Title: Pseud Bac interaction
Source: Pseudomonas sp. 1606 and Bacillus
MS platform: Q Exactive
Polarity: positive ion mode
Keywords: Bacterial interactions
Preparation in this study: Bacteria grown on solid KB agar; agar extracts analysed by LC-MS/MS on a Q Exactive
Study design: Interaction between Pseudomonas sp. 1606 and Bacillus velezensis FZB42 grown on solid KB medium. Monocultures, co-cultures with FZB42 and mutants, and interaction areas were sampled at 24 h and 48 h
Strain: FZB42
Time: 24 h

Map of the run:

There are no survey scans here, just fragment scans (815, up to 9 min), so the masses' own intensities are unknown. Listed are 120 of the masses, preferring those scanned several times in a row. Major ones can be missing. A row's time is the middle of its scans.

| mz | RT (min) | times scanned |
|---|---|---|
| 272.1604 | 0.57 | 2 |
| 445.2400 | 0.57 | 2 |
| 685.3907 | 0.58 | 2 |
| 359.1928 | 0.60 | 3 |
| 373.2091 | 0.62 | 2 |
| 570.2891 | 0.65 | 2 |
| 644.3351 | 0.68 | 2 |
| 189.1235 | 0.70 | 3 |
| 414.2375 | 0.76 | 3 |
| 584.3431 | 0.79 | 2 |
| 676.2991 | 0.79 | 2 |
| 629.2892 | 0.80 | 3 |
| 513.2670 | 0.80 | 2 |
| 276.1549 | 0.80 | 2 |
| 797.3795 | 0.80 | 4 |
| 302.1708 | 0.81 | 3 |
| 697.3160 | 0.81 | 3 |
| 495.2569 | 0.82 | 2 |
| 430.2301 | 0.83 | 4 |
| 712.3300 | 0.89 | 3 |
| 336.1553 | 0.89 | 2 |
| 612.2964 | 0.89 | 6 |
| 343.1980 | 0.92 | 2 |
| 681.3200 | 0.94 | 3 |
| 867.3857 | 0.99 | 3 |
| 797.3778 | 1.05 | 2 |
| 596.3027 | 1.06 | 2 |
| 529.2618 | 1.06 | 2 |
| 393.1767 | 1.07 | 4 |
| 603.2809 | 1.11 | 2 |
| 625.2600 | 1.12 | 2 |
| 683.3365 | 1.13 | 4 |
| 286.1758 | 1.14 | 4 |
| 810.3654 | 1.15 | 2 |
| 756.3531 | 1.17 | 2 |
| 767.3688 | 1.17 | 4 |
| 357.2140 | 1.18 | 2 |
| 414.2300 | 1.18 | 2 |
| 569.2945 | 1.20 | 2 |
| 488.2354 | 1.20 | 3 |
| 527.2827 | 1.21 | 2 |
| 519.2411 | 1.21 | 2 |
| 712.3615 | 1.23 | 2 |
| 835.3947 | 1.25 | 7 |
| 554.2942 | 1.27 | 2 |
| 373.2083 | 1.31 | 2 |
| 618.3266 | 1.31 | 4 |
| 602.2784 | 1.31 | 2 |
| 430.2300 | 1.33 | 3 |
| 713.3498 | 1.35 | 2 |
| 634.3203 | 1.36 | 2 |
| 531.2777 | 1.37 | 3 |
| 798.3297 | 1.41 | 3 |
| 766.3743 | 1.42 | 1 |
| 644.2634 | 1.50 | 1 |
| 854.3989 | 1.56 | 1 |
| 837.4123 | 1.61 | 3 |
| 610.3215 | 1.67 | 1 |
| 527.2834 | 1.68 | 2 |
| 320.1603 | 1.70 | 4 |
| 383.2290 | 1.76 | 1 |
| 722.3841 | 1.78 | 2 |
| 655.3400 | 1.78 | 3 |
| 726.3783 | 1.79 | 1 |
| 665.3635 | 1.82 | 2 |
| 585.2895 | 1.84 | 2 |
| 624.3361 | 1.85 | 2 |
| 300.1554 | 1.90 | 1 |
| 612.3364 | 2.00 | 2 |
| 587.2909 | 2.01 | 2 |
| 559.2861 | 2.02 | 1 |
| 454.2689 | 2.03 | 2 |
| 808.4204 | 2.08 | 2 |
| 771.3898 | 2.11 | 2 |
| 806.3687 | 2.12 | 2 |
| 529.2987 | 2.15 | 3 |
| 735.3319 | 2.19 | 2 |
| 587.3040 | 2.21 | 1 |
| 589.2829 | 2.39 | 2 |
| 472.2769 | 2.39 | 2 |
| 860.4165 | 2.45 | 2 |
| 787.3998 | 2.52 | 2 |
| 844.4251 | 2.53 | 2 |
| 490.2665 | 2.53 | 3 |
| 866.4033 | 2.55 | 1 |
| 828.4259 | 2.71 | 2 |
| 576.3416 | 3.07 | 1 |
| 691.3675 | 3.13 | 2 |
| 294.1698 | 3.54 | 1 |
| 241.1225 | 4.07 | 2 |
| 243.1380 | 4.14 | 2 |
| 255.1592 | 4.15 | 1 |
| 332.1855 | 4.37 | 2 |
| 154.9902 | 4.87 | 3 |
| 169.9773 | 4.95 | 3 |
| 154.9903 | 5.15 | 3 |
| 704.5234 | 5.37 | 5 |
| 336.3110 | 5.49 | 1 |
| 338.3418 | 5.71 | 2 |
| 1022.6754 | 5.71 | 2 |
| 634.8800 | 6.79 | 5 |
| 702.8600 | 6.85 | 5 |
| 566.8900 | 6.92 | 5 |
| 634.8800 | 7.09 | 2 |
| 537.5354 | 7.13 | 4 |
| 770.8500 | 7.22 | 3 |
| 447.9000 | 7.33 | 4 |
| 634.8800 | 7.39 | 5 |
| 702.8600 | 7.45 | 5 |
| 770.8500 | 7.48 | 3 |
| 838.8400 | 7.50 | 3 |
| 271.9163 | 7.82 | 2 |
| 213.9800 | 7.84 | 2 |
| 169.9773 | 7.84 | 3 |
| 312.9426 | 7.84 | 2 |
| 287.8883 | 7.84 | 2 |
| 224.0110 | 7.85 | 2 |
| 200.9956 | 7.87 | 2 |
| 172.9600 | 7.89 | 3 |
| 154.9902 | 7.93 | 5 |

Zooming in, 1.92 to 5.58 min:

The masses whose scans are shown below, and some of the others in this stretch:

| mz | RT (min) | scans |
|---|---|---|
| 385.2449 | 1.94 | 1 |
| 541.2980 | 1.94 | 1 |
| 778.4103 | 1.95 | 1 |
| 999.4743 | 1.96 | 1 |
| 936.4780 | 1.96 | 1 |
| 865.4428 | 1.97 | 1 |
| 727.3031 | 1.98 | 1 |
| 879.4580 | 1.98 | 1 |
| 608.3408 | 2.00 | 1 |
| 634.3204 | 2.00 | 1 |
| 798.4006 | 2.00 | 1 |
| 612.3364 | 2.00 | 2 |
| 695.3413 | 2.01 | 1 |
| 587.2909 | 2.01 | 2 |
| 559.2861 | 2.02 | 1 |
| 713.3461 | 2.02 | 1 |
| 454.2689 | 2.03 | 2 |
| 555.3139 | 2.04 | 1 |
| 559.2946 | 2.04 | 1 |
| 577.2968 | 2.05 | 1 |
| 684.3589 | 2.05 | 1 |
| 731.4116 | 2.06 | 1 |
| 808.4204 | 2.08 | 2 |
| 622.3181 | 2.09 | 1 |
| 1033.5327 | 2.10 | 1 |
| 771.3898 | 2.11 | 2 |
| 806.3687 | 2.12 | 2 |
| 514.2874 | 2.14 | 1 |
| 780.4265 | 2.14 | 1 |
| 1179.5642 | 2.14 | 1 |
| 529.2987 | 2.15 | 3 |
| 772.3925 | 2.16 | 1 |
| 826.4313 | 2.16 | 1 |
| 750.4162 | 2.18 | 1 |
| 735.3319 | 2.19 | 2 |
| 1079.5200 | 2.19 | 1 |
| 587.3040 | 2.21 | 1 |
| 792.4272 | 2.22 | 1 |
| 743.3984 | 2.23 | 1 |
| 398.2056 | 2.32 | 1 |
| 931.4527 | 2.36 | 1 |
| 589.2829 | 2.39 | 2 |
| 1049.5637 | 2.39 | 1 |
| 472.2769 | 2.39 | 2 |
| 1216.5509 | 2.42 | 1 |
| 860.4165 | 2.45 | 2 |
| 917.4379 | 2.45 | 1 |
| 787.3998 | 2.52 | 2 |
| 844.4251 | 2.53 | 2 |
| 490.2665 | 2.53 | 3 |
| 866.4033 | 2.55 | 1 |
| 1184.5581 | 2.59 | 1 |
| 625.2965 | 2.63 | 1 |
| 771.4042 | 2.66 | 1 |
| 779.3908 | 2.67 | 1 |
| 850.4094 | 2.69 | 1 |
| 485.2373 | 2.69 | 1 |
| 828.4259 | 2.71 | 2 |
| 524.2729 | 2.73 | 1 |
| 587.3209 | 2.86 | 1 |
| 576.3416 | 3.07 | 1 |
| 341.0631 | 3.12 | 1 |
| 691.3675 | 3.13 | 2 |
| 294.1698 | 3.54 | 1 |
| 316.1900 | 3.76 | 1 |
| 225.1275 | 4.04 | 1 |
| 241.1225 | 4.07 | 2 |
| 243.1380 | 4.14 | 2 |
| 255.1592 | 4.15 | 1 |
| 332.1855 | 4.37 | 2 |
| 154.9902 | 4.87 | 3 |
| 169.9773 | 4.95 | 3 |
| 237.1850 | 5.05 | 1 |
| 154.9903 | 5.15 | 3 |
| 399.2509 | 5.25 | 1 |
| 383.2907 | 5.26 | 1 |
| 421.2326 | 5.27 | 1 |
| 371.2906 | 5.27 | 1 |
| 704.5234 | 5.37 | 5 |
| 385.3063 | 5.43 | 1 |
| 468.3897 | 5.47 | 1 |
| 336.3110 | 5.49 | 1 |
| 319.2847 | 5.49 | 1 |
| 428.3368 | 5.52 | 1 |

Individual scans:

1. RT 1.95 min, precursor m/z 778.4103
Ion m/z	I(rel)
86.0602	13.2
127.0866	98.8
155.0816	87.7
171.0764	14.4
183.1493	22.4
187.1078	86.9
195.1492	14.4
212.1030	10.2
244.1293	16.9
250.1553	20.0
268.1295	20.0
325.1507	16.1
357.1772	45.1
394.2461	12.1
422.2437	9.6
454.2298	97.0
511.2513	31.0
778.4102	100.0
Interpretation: C35H56N9O11+; most likely C35H55N9O11 as [M+H]+. No structure assigned. Confidence 0.86. Class: Polypeptides.
Possible structures for C35H55N9O11 [M+H]+ (probability): CC(C)CC(NC(=O)C1CCCN1C(=O)CN)C(=O)NCC(=O)N1CCCC1C(=O)N1CC(O)CC1C(=O)NCC(=O)N1CCCC1C(=O)NC(C)C(=O)O (in silico), p=11% | other, p=89%
Peak formulas, by exact mass: 86.0602: C4H8NO+ | 171.0764: C7H11N2O3+ | 183.1493: C10H19N2O+ | 187.1078: C8H15N2O3+ | 195.1492: C11H19N2O+ | 212.1030: C9H14N3O3+ | 244.1293: C10H18N3O4+ | 250.1553: C13H20N3O2+ | 268.1295: C12H18N3O4+ | 357.1772: C15H25N4O6+ | 422.2437: C25H32N3O3+ | 511.2513: C22H35N6O8+ | 778.4102: C35H56N9O11+ precursor

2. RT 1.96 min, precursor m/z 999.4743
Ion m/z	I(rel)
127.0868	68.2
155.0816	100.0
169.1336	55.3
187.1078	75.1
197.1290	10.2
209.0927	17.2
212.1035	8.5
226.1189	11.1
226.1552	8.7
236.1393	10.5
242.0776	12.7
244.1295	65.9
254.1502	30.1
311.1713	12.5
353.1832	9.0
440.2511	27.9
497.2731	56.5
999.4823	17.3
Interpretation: Low-mass fragments fit 169.1336 C9H17N2O+.

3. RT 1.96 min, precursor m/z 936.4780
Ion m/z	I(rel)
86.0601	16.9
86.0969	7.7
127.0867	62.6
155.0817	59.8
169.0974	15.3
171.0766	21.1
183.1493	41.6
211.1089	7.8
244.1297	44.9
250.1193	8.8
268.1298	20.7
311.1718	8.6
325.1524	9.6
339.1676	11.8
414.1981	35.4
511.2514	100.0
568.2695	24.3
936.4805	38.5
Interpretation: Ion formula probably C41H66N11O14+. Confidence 0.56.
Peak formulas, by exact mass: 86.0601: C4H8NO+ | 86.0969: C5H12N+ | 169.0974: C8H13N2O2+ | 171.0766: C7H11N2O3+ | 183.1493: C10H19N2O+ | 211.1089: C10H15N2O3+ | 244.1297: C10H18N3O4+ | 250.1193: C12H16N3O3+ | 311.1718: C14H23N4O4+ | 325.1524: C15H17N8O+ | 568.2695: C19H38N9O11+ | 936.4805: C41H66N11O14+ precursor

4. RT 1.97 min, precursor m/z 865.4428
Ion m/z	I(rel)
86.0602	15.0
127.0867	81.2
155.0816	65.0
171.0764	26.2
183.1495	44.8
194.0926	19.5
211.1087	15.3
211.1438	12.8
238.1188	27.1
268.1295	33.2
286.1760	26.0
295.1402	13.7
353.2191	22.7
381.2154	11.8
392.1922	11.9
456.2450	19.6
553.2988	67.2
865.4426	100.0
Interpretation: Ion formula probably C38H61N10O13+. Confidence 0.56.
Peak formulas, by exact mass: 86.0602: C4H8NO+ | 171.0764: C7H11N2O3+ | 183.1495: C10H19N2O+ | 194.0926: C9H12N3O2+ | 211.1087: C10H15N2O3+ | 211.1438: C11H19N2O2+ | 238.1188: C11H16N3O3+ | 268.1295: C12H18N3O4+ | 286.1760: C13H24N3O4+ | 295.1402: C13H19N4O4+ | 381.2154: C19H25N8O+ | 865.4426: C38H61N10O13+ precursor

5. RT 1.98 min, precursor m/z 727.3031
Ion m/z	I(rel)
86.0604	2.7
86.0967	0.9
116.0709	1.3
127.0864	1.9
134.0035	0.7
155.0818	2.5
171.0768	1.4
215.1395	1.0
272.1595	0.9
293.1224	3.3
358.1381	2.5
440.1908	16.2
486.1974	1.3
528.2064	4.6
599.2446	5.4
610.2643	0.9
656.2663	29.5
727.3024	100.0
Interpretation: C31H44N8NaO11+; most likely C31H44N8O11 as [M+Na]+. No structure assigned. Confidence 0.71.
Peak formulas, by exact mass: 86.0604: C4H8NO+ | 116.0709: C5H10NO2+ | 171.0768: C7H11N2O3+ | 727.3024: C31H44N8NaO11+ precursor

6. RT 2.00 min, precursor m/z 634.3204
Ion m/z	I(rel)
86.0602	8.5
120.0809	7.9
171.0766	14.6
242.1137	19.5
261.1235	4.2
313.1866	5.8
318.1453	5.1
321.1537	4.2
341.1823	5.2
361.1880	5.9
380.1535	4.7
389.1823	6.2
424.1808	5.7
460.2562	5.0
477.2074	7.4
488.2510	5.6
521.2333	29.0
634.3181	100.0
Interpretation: Ion formula probably C27H45N7NaO9+. Confidence 0.56.
Peak formulas, by exact mass: 86.0602: C4H8NO+ | 120.0809: C8H10N+ | 171.0766: C7H11N2O3+ | 242.1137: C10H16N3O4+ | 261.1235: C14H17N2O3+ | 341.1823: C15H25N4O5+ | 424.1808: C16H27N5NaO7+ | 477.2074: C19H30N6NaO7+ | 488.2510: C24H34N5O6+ | 521.2333: C21H34N6NaO8+ | 634.3181: C27H45N7NaO9+ precursor

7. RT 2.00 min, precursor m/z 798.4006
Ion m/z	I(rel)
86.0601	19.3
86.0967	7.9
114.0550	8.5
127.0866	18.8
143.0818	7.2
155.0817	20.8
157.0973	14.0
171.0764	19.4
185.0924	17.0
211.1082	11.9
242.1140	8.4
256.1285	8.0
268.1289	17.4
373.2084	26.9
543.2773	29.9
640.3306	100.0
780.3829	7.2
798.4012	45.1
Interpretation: Low-mass fragments fit 171.0764 C7H11N2O3+, 157.0973 C7H13N2O2+, 143.0818 C6H11N2O2+, 114.0550 C5H8NO2+, 86.0967 C5H12N+, 86.0601 C4H8NO+.

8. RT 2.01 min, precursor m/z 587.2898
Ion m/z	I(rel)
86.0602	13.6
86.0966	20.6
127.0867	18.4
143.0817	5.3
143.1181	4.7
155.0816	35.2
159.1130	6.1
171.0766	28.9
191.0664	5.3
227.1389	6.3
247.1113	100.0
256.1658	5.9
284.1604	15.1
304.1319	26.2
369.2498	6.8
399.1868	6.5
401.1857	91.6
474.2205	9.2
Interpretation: Ion formula probably C30H43N4O6S+. A better scan would help confirm this. Confidence 0.70.
Possible structures for C30H42N4O6S [M+H]+ (probability): Cc1ncsc1-c1ccc(CNC(=O)C2CC(O)CN2C(=O)C(NC(=O)CCCCCCC(=O)O)C(C)(C)C)cc1, p=18% | CCOC(=O)CCCCC(=O)NC(C(=O)N1CC(O)CC1C(=O)NCc1ccc(-c2scnc2C)cc1)C(C)(C)C, p=3% | other, p=79%
Peak formulas, by exact mass: 86.0602: C4H8NO+ | 86.0966: C5H12N+ | 143.0817: C6H11N2O2+ | 143.1181: C7H15N2O+ | 159.1130: C7H15N2O2+ | 171.0766: C7H11N2O3+ | 191.0664: C6H11N2O5+ | 227.1389: C11H19N2O3+ | 256.1658: C12H22N3O3+ | 284.1604: C13H22N3O4+ | 369.2498: C18H33N4O4+ | 401.1857: C17H29N4O5S+ | 474.2205: C28H32N3O2S+

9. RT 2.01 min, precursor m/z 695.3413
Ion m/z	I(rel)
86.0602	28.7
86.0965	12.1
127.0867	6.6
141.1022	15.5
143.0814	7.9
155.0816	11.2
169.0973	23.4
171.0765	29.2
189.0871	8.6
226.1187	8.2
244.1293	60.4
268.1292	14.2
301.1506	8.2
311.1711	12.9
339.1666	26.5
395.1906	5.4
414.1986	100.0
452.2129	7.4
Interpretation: Low-mass fragments fit 171.0765 C7H11N2O3+, 169.0973 C8H13N2O2+, 143.0814 C6H11N2O2+, 141.1022 C7H13N2O+, 86.0965 C5H12N+, 86.0602 C4H8NO+.

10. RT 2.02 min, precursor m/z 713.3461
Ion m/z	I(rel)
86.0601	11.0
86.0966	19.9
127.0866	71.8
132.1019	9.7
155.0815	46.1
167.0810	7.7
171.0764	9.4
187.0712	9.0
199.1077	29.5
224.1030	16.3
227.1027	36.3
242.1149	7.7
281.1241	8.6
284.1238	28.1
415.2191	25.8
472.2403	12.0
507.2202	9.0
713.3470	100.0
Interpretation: C30H49N8O12+; most likely C30H48N8O12 as [M+H]+. No structure assigned. Confidence 0.77.
Peak formulas, by exact mass: 86.0601: C4H8NO+ | 86.0966: C5H12N+ | 132.1019: C6H14NO2+ | 167.0810: C8H11N2O2+ | 171.0764: C7H11N2O3+ | 187.0712: C7H11N2O4+ | 199.1077: C9H15N2O3+ | 224.1030: C10H14N3O3+ | 227.1027: C10H15N2O4+ | 242.1149: C11H12N7+ | 284.1238: C12H18N3O5+ | 713.3470: C30H49N8O12+ precursor

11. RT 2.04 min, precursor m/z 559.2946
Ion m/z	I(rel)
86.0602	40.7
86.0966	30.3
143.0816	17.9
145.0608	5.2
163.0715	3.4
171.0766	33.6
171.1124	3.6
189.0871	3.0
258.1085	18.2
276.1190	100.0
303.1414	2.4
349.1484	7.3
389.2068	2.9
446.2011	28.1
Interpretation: Low-mass fragments fit 171.0766 C7H11N2O3+, 145.0608 C5H9N2O3+, 143.0816 C6H11N2O2+, 86.0966 C5H12N+, 86.0602 C4H8NO+. Often a marker: 86.0966 (leucine or isoleucine immonium); isomers are possible.

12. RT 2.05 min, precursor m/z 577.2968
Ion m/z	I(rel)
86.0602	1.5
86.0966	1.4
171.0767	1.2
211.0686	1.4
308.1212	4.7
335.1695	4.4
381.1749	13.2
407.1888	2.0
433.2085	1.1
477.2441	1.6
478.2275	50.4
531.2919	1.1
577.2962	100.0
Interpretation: C25H42N6NaO8+; most likely C25H42N6O8 as [M+Na]+. No structure assigned. Confidence 0.80.
Peak formulas, by exact mass: 381.1749: C15H26N4NaO6+ | 478.2275: C20H33N5NaO7+ loss of C5H9NO | 577.2962: C25H42N6NaO8+ precursor

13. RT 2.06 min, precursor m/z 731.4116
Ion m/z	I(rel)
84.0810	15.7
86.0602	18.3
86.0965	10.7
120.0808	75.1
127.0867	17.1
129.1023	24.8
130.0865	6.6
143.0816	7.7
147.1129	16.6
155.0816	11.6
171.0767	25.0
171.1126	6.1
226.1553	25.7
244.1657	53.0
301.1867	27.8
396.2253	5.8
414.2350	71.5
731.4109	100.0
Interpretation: C35H55N8O9+; most likely C35H54N8O9 as [M+H]+. No structure assigned. Confidence 0.74.
Peak formulas, by exact mass: 84.0810: C5H10N+ | 86.0602: C4H8NO+ | 86.0965: C5H12N+ | 120.0808: C8H10N+ | 129.1023: C6H13N2O+ | 130.0865: C6H12NO2+ | 143.0816: C6H11N2O2+ | 147.1129: C6H15N2O2+ | 171.0767: C7H11N2O3+ | 171.1126: C8H15N2O2+ | 226.1553: C11H20N3O2+ | 244.1657: C11H22N3O3+ | 301.1867: C13H25N4O4+ | 396.2253: C18H30N5O5+ | 414.2350: C18H32N5O6+ | 731.4109: C35H55N8O9+ precursor

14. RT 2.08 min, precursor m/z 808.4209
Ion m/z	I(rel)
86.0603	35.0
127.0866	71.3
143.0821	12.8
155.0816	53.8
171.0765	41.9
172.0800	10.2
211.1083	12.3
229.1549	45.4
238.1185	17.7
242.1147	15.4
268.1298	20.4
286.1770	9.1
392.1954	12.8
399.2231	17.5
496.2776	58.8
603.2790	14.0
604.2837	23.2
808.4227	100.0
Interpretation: Ion formula probably C36H58N9O12+. Confidence 0.76.
Peak formulas, by exact mass: 86.0603: C4H8NO+ | 143.0821: C6H11N2O2+ | 171.0765: C7H11N2O3+ | 211.1083: C10H15N2O3+ | 229.1549: C11H21N2O3+ | 238.1185: C11H16N3O3+ | 392.1954: C19H22N9O+ | 808.4227: C36H58N9O12+ precursor

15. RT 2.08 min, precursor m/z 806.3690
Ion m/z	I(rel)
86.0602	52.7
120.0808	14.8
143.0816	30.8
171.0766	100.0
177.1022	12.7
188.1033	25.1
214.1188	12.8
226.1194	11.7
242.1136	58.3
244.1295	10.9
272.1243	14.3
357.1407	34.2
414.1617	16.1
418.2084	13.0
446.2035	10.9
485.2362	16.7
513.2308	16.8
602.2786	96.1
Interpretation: C35H52N9O13+; most likely C35H51N9O13 as [M+H]+. No structure assigned. Confidence 0.78.
Possible structures for C35H51N9O13 [M+H]+ (probability): CC(NC(=O)C(NC(=O)CNC(=O)C(CC(=O)O)NC(=O)C(C)NC(=O)CNC(=O)C1CC(O)CN1C(=O)C(Cc1ccccc1)NC(=O)CN)C(C)C)C(=O)O (in silico), p=14% | other, p=86%
Peak formulas, by exact mass: 86.0602: C4H8NO+ | 120.0808: C8H10N+ | 143.0816: C6H11N2O2+ | 171.0766: C7H11N2O3+ | 177.1022: C10H13N2O+ | 188.1033: C7H14N3O3+ | 214.1188: C9H16N3O3+ | 226.1194: C10H16N3O3+ | 242.1136: C10H16N3O4+ | 244.1295: C10H18N3O4+ | 272.1243: C11H18N3O5+ | 602.2786: C24H40N7O11+

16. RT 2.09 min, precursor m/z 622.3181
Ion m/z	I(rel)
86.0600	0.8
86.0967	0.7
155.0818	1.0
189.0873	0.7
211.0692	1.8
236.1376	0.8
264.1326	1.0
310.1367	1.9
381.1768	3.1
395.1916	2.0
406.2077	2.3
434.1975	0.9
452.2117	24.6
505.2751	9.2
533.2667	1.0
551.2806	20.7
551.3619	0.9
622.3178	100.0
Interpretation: C26H45N7NaO9+; most likely C26H45N7O9 as [M+Na]+. No structure assigned. Another ion of the same compound would help confirm this. Confidence 0.81.
Peak formulas, by exact mass: 211.0692: C7H12N2NaO4+ | 264.1326: C11H19N3NaO3+ | 381.1768: C17H25N4O6+ | 505.2751: C22H38N6NaO6+ | 551.2806: C23H40N6NaO8+ loss of C3H5NO | 622.3178: C26H45N7NaO9+ precursor

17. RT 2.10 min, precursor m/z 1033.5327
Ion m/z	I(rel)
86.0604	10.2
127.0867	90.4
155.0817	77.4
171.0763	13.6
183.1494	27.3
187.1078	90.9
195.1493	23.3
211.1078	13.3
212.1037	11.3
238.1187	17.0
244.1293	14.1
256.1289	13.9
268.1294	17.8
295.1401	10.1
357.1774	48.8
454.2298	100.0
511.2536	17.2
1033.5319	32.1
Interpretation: Low-mass fragments fit 171.0763 C7H11N2O3+, 86.0604 C4H8NO+.

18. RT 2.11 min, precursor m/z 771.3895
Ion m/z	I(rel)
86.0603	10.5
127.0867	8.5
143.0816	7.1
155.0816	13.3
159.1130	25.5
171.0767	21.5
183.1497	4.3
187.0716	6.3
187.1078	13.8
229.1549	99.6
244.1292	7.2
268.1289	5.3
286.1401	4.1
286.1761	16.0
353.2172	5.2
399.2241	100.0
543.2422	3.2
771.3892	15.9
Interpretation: Ion formula probably C33H55N8O13+. Confidence 0.54.
Peak formulas, by exact mass: 86.0603: C4H8NO+ | 143.0816: C6H11N2O2+ | 159.1130: C7H15N2O2+ | 171.0767: C7H11N2O3+ | 183.1497: C10H19N2O+ | 187.0716: C7H11N2O4+ | 187.1078: C8H15N2O3+ | 229.1549: C11H21N2O3+ | 244.1292: C10H18N3O4+ | 268.1289: C12H18N3O4+ | 286.1401: C12H20N3O5+ | 286.1761: C13H24N3O4+ | 353.2172: C16H33O8+ | 771.3892: C33H55N8O13+ precursor

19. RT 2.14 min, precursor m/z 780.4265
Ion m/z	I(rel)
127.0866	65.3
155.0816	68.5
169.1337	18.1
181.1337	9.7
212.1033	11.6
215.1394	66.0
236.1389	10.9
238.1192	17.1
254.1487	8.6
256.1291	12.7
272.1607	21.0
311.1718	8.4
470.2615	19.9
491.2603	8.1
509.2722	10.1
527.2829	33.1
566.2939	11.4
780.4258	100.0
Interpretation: C35H58N9O11+; most likely C35H57N9O11 as [M+H]+. No structure assigned. Confidence 0.78.
Possible structures for C35H57N9O11 [M+H]+ (probability): CC(C)C(NC(=O)C1CCCN1C(=O)CNC(=O)C(NC(=O)C1CCCN1C(=O)CNC(=O)C(NC(=O)C1CCCN1C(=O)CN)C(C)C)C(C)O)C(=O)O (in silico), p=21% | other, p=79%
Peak formulas, by exact mass: 169.1337: C9H17N2O+ | 181.1337: C10H17N2O+ | 212.1033: C9H14N3O3+ | 215.1394: C10H19N2O3+ | 236.1389: C12H18N3O2+ | 238.1192: C11H16N3O3+ | 254.1487: C10H18N6O2+• | 256.1291: C11H18N3O4+ | 272.1607: C12H22N3O4+ | 527.2829: C23H39N6O8+ | 566.2939: C25H40N7O8+ | 780.4258: C35H58N9O11+ precursor

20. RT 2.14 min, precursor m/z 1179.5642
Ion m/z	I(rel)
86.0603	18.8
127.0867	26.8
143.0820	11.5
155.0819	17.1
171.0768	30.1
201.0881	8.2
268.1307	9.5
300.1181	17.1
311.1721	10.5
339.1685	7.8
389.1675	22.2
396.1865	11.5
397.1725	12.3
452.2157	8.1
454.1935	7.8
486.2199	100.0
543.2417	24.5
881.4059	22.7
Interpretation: Low-mass fragments fit 171.0768 C7H11N2O3+, 143.0820 C6H11N2O2+, 86.0603 C4H8NO+.

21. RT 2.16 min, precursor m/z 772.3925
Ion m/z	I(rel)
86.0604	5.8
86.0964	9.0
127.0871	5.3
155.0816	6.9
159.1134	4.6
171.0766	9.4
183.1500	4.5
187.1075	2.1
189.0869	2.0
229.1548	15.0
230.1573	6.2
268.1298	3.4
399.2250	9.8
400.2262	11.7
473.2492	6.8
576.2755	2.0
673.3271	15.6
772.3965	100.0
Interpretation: Low-mass fragments fit 171.0766 C7H11N2O3+, 159.1134 C7H15N2O2+, 86.0964 C5H12N+, 86.0604 C4H8NO+. Often a marker: 86.0964 (leucine or isoleucine immonium); isomers are possible.

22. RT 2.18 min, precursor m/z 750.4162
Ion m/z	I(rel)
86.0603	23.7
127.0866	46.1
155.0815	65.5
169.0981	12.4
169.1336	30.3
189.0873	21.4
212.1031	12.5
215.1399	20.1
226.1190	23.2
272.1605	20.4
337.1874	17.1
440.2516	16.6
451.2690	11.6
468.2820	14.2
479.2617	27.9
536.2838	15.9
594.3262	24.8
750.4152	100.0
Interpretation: C34H56N9O10+; most likely C34H55N9O10 as [M+H]+. No structure assigned. Confidence 0.86.
Possible structures for C34H55N9O10 [M+H]+ (probability): CC(NC(=O)C1CCCN1C(=O)CN)C(=O)NCC(=O)N1CCCC1C(=O)NC(C(=O)NCC(=O)N1CCCC1C(=O)NC(C(=O)O)C(C)C)C(C)C (in silico), p=21% | other, p=79%
Peak formulas, by exact mass: 86.0603: C4H8NO+ | 169.0981: C8H13N2O2+ | 169.1336: C9H17N2O+ | 189.0873: C7H13N2O4+ | 212.1031: C9H14N3O3+ | 215.1399: C10H19N2O3+ | 226.1190: C10H16N3O3+ | 272.1605: C12H22N3O4+ | 451.2690: C25H39O7+ | 536.2838: C24H38N7O7+ | 750.4152: C34H56N9O10+ precursor

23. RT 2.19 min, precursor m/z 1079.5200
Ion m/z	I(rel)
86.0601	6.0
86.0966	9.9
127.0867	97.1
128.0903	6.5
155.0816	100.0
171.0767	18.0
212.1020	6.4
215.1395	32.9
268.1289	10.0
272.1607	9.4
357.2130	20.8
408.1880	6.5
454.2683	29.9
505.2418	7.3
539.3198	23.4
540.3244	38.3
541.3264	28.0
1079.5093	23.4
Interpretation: Low-mass fragments fit 171.0767 C7H11N2O3+, 86.0966 C5H12N+, 86.0601 C4H8NO+.

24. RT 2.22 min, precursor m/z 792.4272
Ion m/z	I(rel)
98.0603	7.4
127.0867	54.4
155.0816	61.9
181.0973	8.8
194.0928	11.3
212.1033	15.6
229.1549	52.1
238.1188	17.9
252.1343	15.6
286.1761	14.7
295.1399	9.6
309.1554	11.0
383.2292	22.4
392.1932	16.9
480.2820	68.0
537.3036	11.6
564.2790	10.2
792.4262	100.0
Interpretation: Ion formula probably C36H58N9O11+. Confidence 0.77.
Peak formulas, by exact mass: 98.0603: C5H8NO+ | 181.0973: C9H13N2O2+ | 194.0928: C9H12N3O2+ | 212.1033: C9H14N3O3+ | 229.1549: C11H21N2O3+ | 238.1188: C11H16N3O3+ | 252.1343: C12H18N3O3+ | 286.1761: C13H24N3O4+ | 792.4262: C36H58N9O11+ precursor

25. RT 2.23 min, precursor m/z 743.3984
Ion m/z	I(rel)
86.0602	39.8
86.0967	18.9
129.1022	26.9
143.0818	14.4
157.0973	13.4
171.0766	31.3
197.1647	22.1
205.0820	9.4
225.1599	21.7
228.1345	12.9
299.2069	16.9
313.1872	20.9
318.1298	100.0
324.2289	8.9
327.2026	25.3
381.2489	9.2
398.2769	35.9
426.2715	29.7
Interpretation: Low-mass fragments fit 171.0766 C7H11N2O3+, 157.0973 C7H13N2O2+, 143.0818 C6H11N2O2+, 129.1022 C6H13N2O+, 86.0967 C5H12N+, 86.0602 C4H8NO+. Often a marker: 86.0967 (leucine or isoleucine immonium); isomers are possible.

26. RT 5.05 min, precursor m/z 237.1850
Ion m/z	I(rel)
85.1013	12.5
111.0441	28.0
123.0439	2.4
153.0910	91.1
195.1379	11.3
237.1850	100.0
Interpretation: Level 2: 2-n-hexyl-5-n-propylresorcinol | C15H24O2 | [M+H]+ | CCCCCCc1c(O)cc(CCC)cc1O. (Benzenoids > Benzene and substituted derivatives).
Peak formulas, by exact mass: 85.1013: C6H13+ | 111.0441: C6H7O2+ | 123.0439: C7H7O2+ | 153.0910: C9H13O2+ loss of C6H12 | 195.1379: C12H19O2+ loss of C3H6 | 237.1850: C15H25O2+ precursor

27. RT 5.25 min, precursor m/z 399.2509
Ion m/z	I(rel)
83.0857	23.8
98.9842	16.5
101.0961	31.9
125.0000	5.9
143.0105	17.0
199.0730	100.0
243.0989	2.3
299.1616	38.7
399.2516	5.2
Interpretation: Putatively Tri(butoxyethyl)phosphate (C18H39O7P, [M+H]+): CCCCOCCOP(=O)(OCCOCCCC)OCCOCCCC. Belongs to Organic phosphoric acids and derivatives.
Peak formulas, by exact mass: 83.0857: C6H11+ | 98.9842: H4O4P+ | 101.0961: C6H13O+ | 125.0000: C2H6O4P+ | 143.0105: C2H8O5P+ | 199.0730: C6H16O5P+ | 243.0989: C8H20O6P+ | 299.1616: C12H28O6P+ | 399.2516: C18H40O7P+ precursor

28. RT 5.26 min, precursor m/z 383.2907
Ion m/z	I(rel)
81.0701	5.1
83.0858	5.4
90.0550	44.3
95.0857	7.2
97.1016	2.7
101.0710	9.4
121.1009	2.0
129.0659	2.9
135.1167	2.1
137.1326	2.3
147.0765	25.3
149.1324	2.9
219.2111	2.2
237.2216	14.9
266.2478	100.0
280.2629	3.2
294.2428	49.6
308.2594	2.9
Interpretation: C21H39N2O4+; most likely C21H38N2O4 as [M+H]+. No structure assigned. Confidence 0.97. Class: Carboxylic acids and derivatives.
Peak formulas, by exact mass: 81.0701: C6H9+ | 83.0858: C6H11+ | 90.0550: C3H8NO2+ | 95.0857: C7H11+ | 101.0710: C4H9N2O+ | 147.0765: C5H11N2O3+ | 237.2216: C16H29O+ | 266.2478: C17H32NO+ | 294.2428: C18H32NO2+ loss of C3H7NO2

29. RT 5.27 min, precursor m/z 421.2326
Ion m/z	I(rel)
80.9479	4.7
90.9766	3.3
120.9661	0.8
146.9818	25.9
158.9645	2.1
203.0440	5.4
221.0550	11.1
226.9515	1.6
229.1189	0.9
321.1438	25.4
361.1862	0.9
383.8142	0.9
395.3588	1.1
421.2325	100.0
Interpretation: Elutes with scan 27, and together they fit one molecule, C18H39O7P, as [M+H]+ there and [M+Na]+ here. So this ion is probably C18H39NaO7P+.
Possible structures for C18H39O7P [M+Na]+ (probability): Tri(butoxyethyl)phosphate, CCCCOCCOP(=O)(OCCOCCCC)OCCOCCCC, p=17% | other, p=83%
Peak formulas, by exact mass: 146.9818: C2H5NaO4P+ | 203.0440: C6H13NaO4P+ | 221.0550: C6H15NaO5P+ | 321.1438: C12H27NaO6P+ | 421.2325: C18H39NaO7P+ precursor

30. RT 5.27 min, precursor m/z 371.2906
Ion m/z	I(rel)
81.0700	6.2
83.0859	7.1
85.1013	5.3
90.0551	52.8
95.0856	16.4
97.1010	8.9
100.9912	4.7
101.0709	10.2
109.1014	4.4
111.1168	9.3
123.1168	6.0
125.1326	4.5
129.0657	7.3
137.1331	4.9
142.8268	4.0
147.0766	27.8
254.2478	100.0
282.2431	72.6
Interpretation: C20H39N2O4+; most likely C20H38N2O4 as [M+H]+. No structure assigned. Confidence 0.99. Class: Carboxylic acids and derivatives.
Possible structures for C20H38N2O4 [M+H]+ (probability): CCCCCCCCCCCCCCC(=O)NCC(=O)NC(C)C(=O)O (in silico), p=8% | CCCCCCCCCCCCCC(=O)NC(C)C(=O)NC(C)C(=O)O (in silico), p=4% | other, p=88%
Peak formulas, by exact mass: 81.0700: C6H9+ | 83.0859: C6H11+ | 85.1013: C6H13+ | 90.0551: C3H8NO2+ | 95.0856: C7H11+ | 97.1010: C7H13+ | 101.0709: C4H9N2O+ | 109.1014: C8H13+ | 111.1168: C8H15+ | 123.1168: C9H15+ | 125.1326: C9H17+ | 129.0657: C5H9N2O2+ | 137.1331: C10H17+ | 147.0766: C5H11N2O3+ | 254.2478: C16H32NO+ | 282.2431: C17H32NO2+ loss of C3H7NO2

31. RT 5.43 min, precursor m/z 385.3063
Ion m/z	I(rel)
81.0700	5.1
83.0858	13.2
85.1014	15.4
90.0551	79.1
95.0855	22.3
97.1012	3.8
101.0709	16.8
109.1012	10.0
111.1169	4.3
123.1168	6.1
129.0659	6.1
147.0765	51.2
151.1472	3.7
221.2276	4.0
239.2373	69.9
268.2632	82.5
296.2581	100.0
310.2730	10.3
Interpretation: C21H41N2O4+; most likely C21H40N2O4 as [M+H]+. No structure assigned. Confidence 0.99. Class: Carboxylic acids and derivatives.
Possible structures for C21H40N2O4 [M+H]+ (probability): 2-[[2-(hexadecanoylamino)acetyl]amino]propanoic acid, CCCCCCCCCCCCCCCC(=O)NCC(=O)NC(C)C(=O)O (in silico), p=11% | CCCCCCCCCCCCCCCC(=O)NC(C)C(=O)NCC(=O)O (in silico), p=4% | other, p=85%
Peak formulas, by exact mass: 81.0700: C6H9+ | 83.0858: C6H11+ | 85.1014: C6H13+ | 90.0551: C3H8NO2+ | 95.0855: C7H11+ | 101.0709: C4H9N2O+ | 109.1012: C8H13+ | 111.1169: C8H15+ | 123.1168: C9H15+ | 129.0659: C5H9N2O2+ | 147.0765: C5H11N2O3+ | 239.2373: C16H31O+ | 268.2632: C17H34NO+ | 296.2581: C18H34NO2+ loss of C3H7NO2

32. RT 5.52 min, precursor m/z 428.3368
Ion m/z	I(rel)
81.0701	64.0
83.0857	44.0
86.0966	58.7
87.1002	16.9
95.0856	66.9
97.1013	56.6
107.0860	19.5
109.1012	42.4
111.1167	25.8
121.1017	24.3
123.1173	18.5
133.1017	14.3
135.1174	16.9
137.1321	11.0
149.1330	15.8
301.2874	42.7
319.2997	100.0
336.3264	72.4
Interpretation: The ion is C24H46NO5+. Confidence 0.96.
Peak formulas, by exact mass: 81.0701: C6H9+ | 83.0857: C6H11+ | 86.0966: C5H12N+ | 95.0856: C7H11+ | 97.1013: C7H13+ | 107.0860: C8H11+ | 109.1012: C8H13+ | 111.1167: C8H15+ | 121.1017: C9H13+ | 123.1173: C9H15+ | 133.1017: C10H13+ | 135.1174: C10H15+ | 137.1321: C10H17+ | 149.1330: C11H17+ | 319.2997: C22H39O+ | 336.3264: C22H42NO+ loss of C2H4O4

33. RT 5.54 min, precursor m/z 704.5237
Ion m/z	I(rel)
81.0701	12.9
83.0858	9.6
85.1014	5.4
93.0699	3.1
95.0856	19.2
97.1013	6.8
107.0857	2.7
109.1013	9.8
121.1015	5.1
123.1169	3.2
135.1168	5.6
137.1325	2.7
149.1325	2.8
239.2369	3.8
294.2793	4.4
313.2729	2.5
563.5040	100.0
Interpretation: [M+H]+ of PE 33:1, C38H74NO8P (rule-based lipid annotation). Only the total of carbons and double bonds is known.
Peak formulas, by exact mass: 81.0701: C6H9+ | 83.0858: C6H11+ | 85.1014: C6H13+ | 95.0856: C7H11+ | 97.1013: C7H13+ | 109.1013: C8H13+ | 121.1015: C9H13+ | 135.1168: C10H15+ | 294.2793: C19H36NO+ | 563.5040: C36H67O4+

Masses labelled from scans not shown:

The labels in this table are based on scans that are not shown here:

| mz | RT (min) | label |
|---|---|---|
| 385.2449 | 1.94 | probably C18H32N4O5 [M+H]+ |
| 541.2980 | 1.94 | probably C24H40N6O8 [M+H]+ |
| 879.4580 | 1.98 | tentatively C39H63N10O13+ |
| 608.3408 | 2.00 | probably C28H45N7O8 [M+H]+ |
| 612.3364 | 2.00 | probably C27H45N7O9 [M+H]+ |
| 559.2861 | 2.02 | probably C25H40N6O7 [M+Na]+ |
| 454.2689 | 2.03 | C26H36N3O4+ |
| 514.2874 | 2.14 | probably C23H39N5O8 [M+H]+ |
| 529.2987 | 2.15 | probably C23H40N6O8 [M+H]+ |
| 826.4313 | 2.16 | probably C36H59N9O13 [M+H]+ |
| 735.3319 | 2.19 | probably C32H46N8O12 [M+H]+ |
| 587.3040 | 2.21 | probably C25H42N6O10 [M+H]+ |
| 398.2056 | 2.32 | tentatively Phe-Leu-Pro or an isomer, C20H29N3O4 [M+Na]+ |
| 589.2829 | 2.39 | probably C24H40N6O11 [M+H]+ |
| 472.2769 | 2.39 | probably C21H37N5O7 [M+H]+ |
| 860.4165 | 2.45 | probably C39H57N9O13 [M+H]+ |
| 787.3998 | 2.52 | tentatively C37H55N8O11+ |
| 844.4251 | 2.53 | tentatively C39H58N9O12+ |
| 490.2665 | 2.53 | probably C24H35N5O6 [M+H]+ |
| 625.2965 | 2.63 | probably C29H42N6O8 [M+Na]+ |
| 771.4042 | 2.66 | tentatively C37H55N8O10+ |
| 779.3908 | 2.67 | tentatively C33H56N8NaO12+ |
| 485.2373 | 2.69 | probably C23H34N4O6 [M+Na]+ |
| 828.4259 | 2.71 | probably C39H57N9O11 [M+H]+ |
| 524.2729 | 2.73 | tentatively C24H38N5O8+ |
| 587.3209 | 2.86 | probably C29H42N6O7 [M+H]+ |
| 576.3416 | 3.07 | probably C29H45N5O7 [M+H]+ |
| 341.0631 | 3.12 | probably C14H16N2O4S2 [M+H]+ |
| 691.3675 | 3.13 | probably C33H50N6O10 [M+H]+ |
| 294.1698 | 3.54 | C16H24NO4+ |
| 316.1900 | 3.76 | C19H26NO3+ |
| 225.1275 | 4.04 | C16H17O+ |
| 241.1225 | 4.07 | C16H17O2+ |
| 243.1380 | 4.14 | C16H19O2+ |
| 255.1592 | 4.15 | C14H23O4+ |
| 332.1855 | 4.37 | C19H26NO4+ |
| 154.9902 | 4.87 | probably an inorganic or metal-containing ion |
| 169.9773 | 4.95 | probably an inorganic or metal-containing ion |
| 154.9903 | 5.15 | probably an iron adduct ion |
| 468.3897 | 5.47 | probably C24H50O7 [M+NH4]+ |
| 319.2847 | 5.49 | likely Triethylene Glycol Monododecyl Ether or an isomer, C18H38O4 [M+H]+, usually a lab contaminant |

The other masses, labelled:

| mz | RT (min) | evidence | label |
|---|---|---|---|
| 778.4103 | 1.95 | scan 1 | probably C35H55N9O11 [M+H]+ |
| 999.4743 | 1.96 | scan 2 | unknown |
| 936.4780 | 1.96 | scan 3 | tentatively C41H66N11O14+ |
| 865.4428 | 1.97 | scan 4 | tentatively C38H61N10O13+ |
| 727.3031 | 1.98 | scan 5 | probably C31H44N8O11 [M+Na]+ |
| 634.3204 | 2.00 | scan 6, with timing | probably [M+Na]+ of the molecule that gives 612.3364 (C27H45N7O9) |
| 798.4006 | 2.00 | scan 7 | unknown |
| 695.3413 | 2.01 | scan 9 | unknown |
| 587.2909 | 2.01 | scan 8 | tentatively C30H43N4O6S+ |
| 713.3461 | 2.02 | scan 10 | probably C30H48N8O12 [M+H]+ |
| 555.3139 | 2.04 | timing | probably [M+H]+ of the molecule that gives 577.2968 (C25H42N6O8) |
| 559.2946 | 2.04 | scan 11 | unknown |
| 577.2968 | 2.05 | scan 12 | probably C25H42N6O8 [M+Na]+ |
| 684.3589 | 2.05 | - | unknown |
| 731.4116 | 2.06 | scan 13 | probably C35H54N8O9 [M+H]+ |
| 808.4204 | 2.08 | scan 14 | tentatively C36H58N9O12+ |
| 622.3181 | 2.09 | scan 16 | probably C26H45N7O9 [M+Na]+ |
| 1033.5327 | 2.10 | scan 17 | unknown |
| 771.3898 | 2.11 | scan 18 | tentatively C33H55N8O13+ |
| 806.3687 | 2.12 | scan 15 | probably C35H51N9O13 [M+H]+ |
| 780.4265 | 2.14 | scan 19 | probably C35H57N9O11 [M+H]+ |
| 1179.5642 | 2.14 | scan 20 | unknown |
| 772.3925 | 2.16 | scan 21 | unknown |
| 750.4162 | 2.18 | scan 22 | probably C34H55N9O10 [M+H]+ |
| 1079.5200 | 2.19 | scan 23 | unknown |
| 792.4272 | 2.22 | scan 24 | tentatively C36H58N9O11+ |
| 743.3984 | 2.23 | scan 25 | unknown |
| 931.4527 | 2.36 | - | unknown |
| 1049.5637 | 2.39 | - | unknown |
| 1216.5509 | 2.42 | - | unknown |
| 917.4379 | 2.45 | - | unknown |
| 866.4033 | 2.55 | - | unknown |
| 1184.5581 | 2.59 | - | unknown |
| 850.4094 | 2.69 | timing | probably [M+Na]+ of the molecule that gives 828.4259 (C39H57N9O11) |
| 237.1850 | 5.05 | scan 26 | putatively 2-n-hexyl-5-n-propylresorcinol, C15H24O2 [M+H]+ |
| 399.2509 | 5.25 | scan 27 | putatively Tri(butoxyethyl)phosphate, C18H39O7P [M+H]+, usually a lab contaminant |
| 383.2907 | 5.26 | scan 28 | probably C21H38N2O4 [M+H]+ |
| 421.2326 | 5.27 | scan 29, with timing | probably [M+Na]+ of the molecule that gives 399.2509 (putatively Tri(butoxyethyl)phosphate), usually a lab contaminant |
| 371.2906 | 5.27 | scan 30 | probably C20H38N2O4 [M+H]+ |
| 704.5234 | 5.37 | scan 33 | PE 33:1, C38H74NO8P [M+H]+ |
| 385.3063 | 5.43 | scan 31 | probably C21H40N2O4 [M+H]+ |
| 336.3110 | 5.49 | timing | probably [M+NH4]+ of the molecule that gives 319.2847 (likely Triethylene Glycol Monododecyl Ether or an isomer), usually a lab contaminant |
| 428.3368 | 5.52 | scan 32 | C24H46NO5+ |

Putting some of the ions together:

- At 2.00 min, 2 masses probably come from one molecule, C27H45N7O9: 612.3364 [M+H]+ and 634.3204 [M+Na]+.
- At 2.05 min, 2 masses probably come from one molecule, C25H42N6O8: 577.2968 [M+Na]+ and 555.3139 [M+H]+.
- At 2.71 min, 2 masses probably come from one molecule, C39H57N9O11: 828.4259 [M+H]+ and 850.4094 [M+Na]+.
- At 5.25 min, 2 masses probably come from one molecule, putatively Tri(butoxyethyl)phosphate (C18H39O7P), usually a lab contaminant: 399.2509 [M+H]+ and 421.2326 [M+Na]+.
- At 5.49 min, 2 masses probably come from one molecule, likely Triethylene Glycol Monododecyl Ether or an isomer (C18H38O4), usually a lab contaminant: 319.2847 [M+H]+ and 336.3110 [M+NH4]+.